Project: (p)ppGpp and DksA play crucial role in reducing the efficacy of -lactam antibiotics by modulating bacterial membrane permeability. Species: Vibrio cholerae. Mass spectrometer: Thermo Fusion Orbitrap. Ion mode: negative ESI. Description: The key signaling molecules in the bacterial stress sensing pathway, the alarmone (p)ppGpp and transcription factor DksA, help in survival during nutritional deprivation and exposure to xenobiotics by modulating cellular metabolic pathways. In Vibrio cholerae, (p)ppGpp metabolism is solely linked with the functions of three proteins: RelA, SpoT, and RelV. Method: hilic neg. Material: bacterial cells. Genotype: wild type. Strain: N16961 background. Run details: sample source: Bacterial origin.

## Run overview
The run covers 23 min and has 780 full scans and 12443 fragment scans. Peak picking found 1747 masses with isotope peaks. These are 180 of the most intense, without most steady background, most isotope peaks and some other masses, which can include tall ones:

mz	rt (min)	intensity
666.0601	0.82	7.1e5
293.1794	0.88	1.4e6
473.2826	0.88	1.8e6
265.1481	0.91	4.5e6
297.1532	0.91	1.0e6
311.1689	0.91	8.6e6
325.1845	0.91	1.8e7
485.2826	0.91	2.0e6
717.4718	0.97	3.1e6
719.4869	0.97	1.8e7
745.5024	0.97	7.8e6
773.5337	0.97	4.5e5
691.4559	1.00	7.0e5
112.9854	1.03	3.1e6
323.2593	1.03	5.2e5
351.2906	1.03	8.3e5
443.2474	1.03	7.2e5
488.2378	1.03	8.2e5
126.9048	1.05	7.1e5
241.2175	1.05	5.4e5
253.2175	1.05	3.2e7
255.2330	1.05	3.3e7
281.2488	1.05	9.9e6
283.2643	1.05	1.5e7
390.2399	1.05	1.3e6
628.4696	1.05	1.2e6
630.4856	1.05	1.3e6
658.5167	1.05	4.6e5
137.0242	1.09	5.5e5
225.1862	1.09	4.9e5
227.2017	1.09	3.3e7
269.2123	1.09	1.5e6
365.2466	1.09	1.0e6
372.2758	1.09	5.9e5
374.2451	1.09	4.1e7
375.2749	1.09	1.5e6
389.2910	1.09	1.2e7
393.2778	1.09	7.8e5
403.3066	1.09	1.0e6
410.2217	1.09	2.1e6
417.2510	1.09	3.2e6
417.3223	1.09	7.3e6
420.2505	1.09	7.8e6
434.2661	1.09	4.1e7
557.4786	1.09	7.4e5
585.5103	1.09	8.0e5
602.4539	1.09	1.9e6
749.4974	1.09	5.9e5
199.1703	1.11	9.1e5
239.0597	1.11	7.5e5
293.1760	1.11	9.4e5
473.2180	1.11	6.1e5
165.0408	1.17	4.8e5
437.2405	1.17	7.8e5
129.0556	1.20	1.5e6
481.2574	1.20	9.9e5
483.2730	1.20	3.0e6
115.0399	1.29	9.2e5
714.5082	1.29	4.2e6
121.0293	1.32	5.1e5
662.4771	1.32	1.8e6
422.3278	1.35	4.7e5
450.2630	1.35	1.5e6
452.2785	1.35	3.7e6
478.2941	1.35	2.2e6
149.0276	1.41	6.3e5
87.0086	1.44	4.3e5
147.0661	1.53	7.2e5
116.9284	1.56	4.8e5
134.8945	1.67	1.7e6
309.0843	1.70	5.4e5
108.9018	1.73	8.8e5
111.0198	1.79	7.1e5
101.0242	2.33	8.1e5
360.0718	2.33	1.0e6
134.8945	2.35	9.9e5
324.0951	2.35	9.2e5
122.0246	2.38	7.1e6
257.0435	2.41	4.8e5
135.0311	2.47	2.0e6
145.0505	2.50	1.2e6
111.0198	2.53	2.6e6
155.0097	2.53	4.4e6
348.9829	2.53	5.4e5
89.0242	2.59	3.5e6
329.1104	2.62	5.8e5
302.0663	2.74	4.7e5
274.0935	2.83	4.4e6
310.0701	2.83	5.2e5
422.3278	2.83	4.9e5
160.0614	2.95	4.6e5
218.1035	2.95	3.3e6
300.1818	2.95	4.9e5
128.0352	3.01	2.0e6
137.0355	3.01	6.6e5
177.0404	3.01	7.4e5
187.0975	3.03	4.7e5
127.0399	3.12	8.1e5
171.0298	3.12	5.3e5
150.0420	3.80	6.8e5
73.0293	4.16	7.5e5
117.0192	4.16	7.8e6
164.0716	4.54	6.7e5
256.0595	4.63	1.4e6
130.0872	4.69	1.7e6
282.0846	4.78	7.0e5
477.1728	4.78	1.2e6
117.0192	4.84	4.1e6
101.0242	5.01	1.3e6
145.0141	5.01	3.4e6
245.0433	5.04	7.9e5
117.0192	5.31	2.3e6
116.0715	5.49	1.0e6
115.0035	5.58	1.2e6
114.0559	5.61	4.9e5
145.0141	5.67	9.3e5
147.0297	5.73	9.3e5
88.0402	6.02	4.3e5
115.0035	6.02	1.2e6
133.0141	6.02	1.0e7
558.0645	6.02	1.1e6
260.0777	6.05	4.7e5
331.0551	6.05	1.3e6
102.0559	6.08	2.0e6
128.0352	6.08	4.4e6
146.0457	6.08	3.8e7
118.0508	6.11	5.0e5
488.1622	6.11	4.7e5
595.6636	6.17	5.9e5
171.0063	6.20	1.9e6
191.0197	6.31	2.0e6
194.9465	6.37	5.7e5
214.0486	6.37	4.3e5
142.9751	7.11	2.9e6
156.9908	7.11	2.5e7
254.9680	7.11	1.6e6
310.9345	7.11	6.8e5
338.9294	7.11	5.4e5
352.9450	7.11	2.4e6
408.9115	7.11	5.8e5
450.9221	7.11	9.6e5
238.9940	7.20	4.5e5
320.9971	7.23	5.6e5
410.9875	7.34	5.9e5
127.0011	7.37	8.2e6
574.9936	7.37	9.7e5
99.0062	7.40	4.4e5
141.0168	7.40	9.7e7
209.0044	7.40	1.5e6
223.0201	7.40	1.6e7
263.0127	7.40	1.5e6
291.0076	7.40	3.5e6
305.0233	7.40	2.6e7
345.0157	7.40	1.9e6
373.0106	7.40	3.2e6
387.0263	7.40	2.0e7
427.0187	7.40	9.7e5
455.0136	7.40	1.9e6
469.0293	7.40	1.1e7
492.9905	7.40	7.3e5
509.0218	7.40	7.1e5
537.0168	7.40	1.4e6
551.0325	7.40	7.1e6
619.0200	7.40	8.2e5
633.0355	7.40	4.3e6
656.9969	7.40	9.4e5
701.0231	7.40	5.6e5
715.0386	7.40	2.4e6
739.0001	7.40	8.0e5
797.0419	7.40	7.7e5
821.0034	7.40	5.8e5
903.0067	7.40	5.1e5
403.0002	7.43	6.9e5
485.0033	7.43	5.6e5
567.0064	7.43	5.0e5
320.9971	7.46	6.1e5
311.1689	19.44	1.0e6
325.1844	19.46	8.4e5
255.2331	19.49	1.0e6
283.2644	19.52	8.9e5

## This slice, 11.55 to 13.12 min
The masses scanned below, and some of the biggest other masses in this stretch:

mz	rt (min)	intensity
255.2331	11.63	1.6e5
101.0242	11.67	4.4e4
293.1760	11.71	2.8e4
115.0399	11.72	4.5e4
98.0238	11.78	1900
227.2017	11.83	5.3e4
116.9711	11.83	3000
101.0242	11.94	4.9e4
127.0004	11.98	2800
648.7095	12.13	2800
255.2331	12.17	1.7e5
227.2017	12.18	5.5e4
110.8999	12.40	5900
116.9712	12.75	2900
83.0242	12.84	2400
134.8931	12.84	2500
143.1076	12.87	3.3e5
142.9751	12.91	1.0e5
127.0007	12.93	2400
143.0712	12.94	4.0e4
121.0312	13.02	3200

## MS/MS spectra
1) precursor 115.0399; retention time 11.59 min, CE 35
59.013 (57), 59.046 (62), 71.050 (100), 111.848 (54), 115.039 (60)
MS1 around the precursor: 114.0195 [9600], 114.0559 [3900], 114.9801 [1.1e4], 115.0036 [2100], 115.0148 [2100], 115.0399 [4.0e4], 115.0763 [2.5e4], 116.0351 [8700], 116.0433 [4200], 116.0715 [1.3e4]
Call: Ion formula C5H7O3-; adduct and structure open. (p = 1.00)

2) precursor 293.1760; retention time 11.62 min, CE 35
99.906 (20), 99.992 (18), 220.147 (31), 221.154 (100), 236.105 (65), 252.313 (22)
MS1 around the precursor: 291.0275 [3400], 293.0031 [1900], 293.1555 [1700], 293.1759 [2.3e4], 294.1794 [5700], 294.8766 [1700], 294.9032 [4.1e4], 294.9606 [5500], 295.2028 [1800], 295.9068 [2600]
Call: Ion formula C17H25O4-; adduct and structure open. (p = 1.00)

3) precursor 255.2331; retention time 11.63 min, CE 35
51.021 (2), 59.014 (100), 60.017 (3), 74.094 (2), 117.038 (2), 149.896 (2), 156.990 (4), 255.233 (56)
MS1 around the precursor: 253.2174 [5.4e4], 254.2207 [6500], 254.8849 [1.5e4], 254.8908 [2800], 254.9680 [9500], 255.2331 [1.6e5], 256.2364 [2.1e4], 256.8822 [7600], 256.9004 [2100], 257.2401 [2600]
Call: Likely formula C16H32O2 ([M-H]-, ion C16H31O2-). (p = 0.94)

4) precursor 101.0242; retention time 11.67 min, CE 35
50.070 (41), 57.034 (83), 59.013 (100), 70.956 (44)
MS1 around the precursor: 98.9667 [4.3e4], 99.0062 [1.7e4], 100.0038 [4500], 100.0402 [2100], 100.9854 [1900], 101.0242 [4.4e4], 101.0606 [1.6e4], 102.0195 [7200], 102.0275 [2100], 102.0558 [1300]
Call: Ion formula C4H5O3-; adduct and structure open. (p = 0.90)

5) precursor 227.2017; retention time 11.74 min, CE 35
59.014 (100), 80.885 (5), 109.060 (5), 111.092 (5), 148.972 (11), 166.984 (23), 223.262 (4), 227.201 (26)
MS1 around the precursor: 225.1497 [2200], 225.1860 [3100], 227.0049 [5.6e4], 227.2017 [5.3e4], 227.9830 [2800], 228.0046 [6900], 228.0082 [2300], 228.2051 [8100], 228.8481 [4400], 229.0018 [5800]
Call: Likely formula C14H28O2 ([M-H]-, ion C14H27O2-). (p = 0.94). Likely class: Fatty Acyls.
Ranked candidates for C14H28O2 [M-H]-: Dodecyl acetate, CCCCCCCCCCCCOC(C)=O 0.11 | Myristic acid, CCCCCCCCCCCCCC(=O)O 0.10 | not listed 0.79

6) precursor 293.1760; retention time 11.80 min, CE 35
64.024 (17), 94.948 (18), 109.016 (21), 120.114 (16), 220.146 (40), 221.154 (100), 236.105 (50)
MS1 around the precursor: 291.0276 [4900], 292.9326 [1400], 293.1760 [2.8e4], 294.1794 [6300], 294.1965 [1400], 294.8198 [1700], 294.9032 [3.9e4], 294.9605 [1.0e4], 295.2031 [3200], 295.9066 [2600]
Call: Ion formula C17H25O4-; adduct and structure open. (p = 1.00)

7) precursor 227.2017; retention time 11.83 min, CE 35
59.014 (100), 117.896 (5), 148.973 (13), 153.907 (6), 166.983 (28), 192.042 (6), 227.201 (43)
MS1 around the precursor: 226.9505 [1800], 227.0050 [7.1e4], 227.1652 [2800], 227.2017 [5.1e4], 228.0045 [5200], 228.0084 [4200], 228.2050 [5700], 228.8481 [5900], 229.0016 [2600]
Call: Likely formula C14H28O2 ([M-H]-, ion C14H27O2-). (p = 0.94).
Ranked candidates for C14H28O2 [M-H]-: Dodecyl acetate, CCCCCCCCCCCCOC(C)=O 0.11 | Myristic acid, CCCCCCCCCCCCCC(=O)O 0.10 | not listed 0.79

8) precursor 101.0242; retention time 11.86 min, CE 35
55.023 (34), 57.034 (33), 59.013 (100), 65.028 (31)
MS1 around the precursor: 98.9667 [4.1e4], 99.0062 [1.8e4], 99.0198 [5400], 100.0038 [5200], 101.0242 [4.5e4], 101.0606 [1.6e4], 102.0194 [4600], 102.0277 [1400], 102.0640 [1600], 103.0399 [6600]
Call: Ion formula C4H5O3-; adduct and structure open. (p = 0.93)

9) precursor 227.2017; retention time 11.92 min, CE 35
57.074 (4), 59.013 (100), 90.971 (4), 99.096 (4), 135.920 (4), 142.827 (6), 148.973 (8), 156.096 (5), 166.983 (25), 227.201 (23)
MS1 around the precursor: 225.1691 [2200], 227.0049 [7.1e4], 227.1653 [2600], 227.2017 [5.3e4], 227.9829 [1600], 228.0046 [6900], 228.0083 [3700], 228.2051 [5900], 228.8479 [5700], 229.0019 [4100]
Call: Likely formula C14H28O2 ([M-H]-, ion C14H27O2-). (p = 0.93).
Ranked candidates for C14H28O2 [M-H]-: Dodecyl acetate, CCCCCCCCCCCCOC(C)=O 0.11 | Myristic acid, CCCCCCCCCCCCCC(=O)O 0.10 | not listed 0.79

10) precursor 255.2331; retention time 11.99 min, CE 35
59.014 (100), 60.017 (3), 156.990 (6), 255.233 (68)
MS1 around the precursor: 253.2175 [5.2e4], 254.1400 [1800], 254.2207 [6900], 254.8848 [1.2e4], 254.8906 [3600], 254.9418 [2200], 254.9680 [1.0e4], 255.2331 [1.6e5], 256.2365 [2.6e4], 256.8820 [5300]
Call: Likely formula C16H32O2 ([M-H]-, ion C16H31O2-). (p = 0.94) Likely class: Fatty Acyls.

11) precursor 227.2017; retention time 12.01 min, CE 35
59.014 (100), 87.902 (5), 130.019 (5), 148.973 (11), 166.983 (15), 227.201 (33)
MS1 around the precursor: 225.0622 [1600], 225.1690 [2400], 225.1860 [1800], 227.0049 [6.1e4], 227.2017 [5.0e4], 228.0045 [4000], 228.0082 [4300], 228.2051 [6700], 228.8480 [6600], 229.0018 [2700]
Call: Likely formula C14H28O2 ([M-H]-, ion C14H27O2-). (p = 0.94).
Ranked candidates for C14H28O2 [M-H]-: Dodecyl acetate, CCCCCCCCCCCCOC(C)=O 0.11 | Myristic acid, CCCCCCCCCCCCCC(=O)O 0.10 | not listed 0.79

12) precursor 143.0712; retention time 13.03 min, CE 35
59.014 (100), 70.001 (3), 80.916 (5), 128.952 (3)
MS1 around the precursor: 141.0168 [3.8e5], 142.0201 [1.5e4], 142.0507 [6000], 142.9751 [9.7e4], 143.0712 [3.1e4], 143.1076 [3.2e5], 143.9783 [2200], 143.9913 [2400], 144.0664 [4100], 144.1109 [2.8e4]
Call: Ion formula probably C7H11O3-. (p = 0.70) The spectrum may be mixed.

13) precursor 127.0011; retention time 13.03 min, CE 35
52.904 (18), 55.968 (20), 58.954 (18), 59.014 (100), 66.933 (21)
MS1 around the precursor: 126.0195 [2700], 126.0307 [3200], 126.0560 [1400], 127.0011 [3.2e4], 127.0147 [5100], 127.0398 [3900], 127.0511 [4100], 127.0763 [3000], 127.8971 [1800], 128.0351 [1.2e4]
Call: Reads as inorganic or metal-containing ion. (p = 0.65)

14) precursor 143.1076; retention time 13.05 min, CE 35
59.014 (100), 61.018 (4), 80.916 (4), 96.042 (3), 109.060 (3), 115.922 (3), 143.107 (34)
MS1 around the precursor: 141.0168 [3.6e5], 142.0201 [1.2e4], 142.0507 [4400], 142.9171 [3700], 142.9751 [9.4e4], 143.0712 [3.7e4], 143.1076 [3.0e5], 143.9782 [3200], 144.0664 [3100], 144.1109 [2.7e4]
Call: Likely formula C8H16O2 ([M-H]-, ion C8H15O2-). (p = 0.85).
Ranked candidates for C8H16O2 [M-H]-: octanoate, CCCCCCCC(=O)O 0.27 | Hexyl acetate, CCCCCCOC(C)=O 0.06 | not listed 0.67

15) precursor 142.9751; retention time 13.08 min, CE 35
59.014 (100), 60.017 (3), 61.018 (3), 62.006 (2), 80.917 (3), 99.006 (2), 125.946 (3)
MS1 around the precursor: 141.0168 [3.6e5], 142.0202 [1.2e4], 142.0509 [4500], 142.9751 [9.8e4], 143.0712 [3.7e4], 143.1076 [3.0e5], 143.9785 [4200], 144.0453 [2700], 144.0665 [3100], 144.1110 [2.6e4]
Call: Ion formula probably C2H4ClO5-. This ion alone may not settle the call. (p = 0.74) The spectrum may be mixed.

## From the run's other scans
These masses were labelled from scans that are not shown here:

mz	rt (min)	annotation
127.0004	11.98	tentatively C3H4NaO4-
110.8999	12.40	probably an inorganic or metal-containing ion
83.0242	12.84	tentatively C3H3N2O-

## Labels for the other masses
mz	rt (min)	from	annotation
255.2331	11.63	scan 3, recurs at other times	probably C16H32O2 [M-H]- (perhaps background, or a peak's tail)
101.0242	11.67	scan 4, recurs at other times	C4H5O3- (perhaps background, or a peak's tail)
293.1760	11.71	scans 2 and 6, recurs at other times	C17H25O4- (perhaps background, or a peak's tail)
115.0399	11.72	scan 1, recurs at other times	C5H7O3- (perhaps background, or a peak's tail)
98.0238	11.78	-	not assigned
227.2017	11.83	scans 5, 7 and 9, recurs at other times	probably C14H28O2 [M-H]- (perhaps background, or a peak's tail)
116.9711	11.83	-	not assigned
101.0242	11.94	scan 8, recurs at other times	C4H5O3- (perhaps background, or a peak's tail)
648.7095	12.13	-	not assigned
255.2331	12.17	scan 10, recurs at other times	probably C16H32O2 [M-H]- (perhaps background, or a peak's tail)
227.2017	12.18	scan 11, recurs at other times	probably C14H28O2 [M-H]- (perhaps background, or a peak's tail)
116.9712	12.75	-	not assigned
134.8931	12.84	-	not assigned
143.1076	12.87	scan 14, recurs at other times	probably C8H16O2 [M-H]- (perhaps background, or a peak's tail)
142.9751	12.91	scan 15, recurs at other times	tentatively C2H4ClO5- (the spectrum may be mixed) (perhaps background, or a peak's tail)
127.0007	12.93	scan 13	probably an inorganic or metal-containing ion
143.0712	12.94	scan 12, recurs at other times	tentatively C7H11O3- (the spectrum may be mixed) (perhaps background, or a peak's tail)
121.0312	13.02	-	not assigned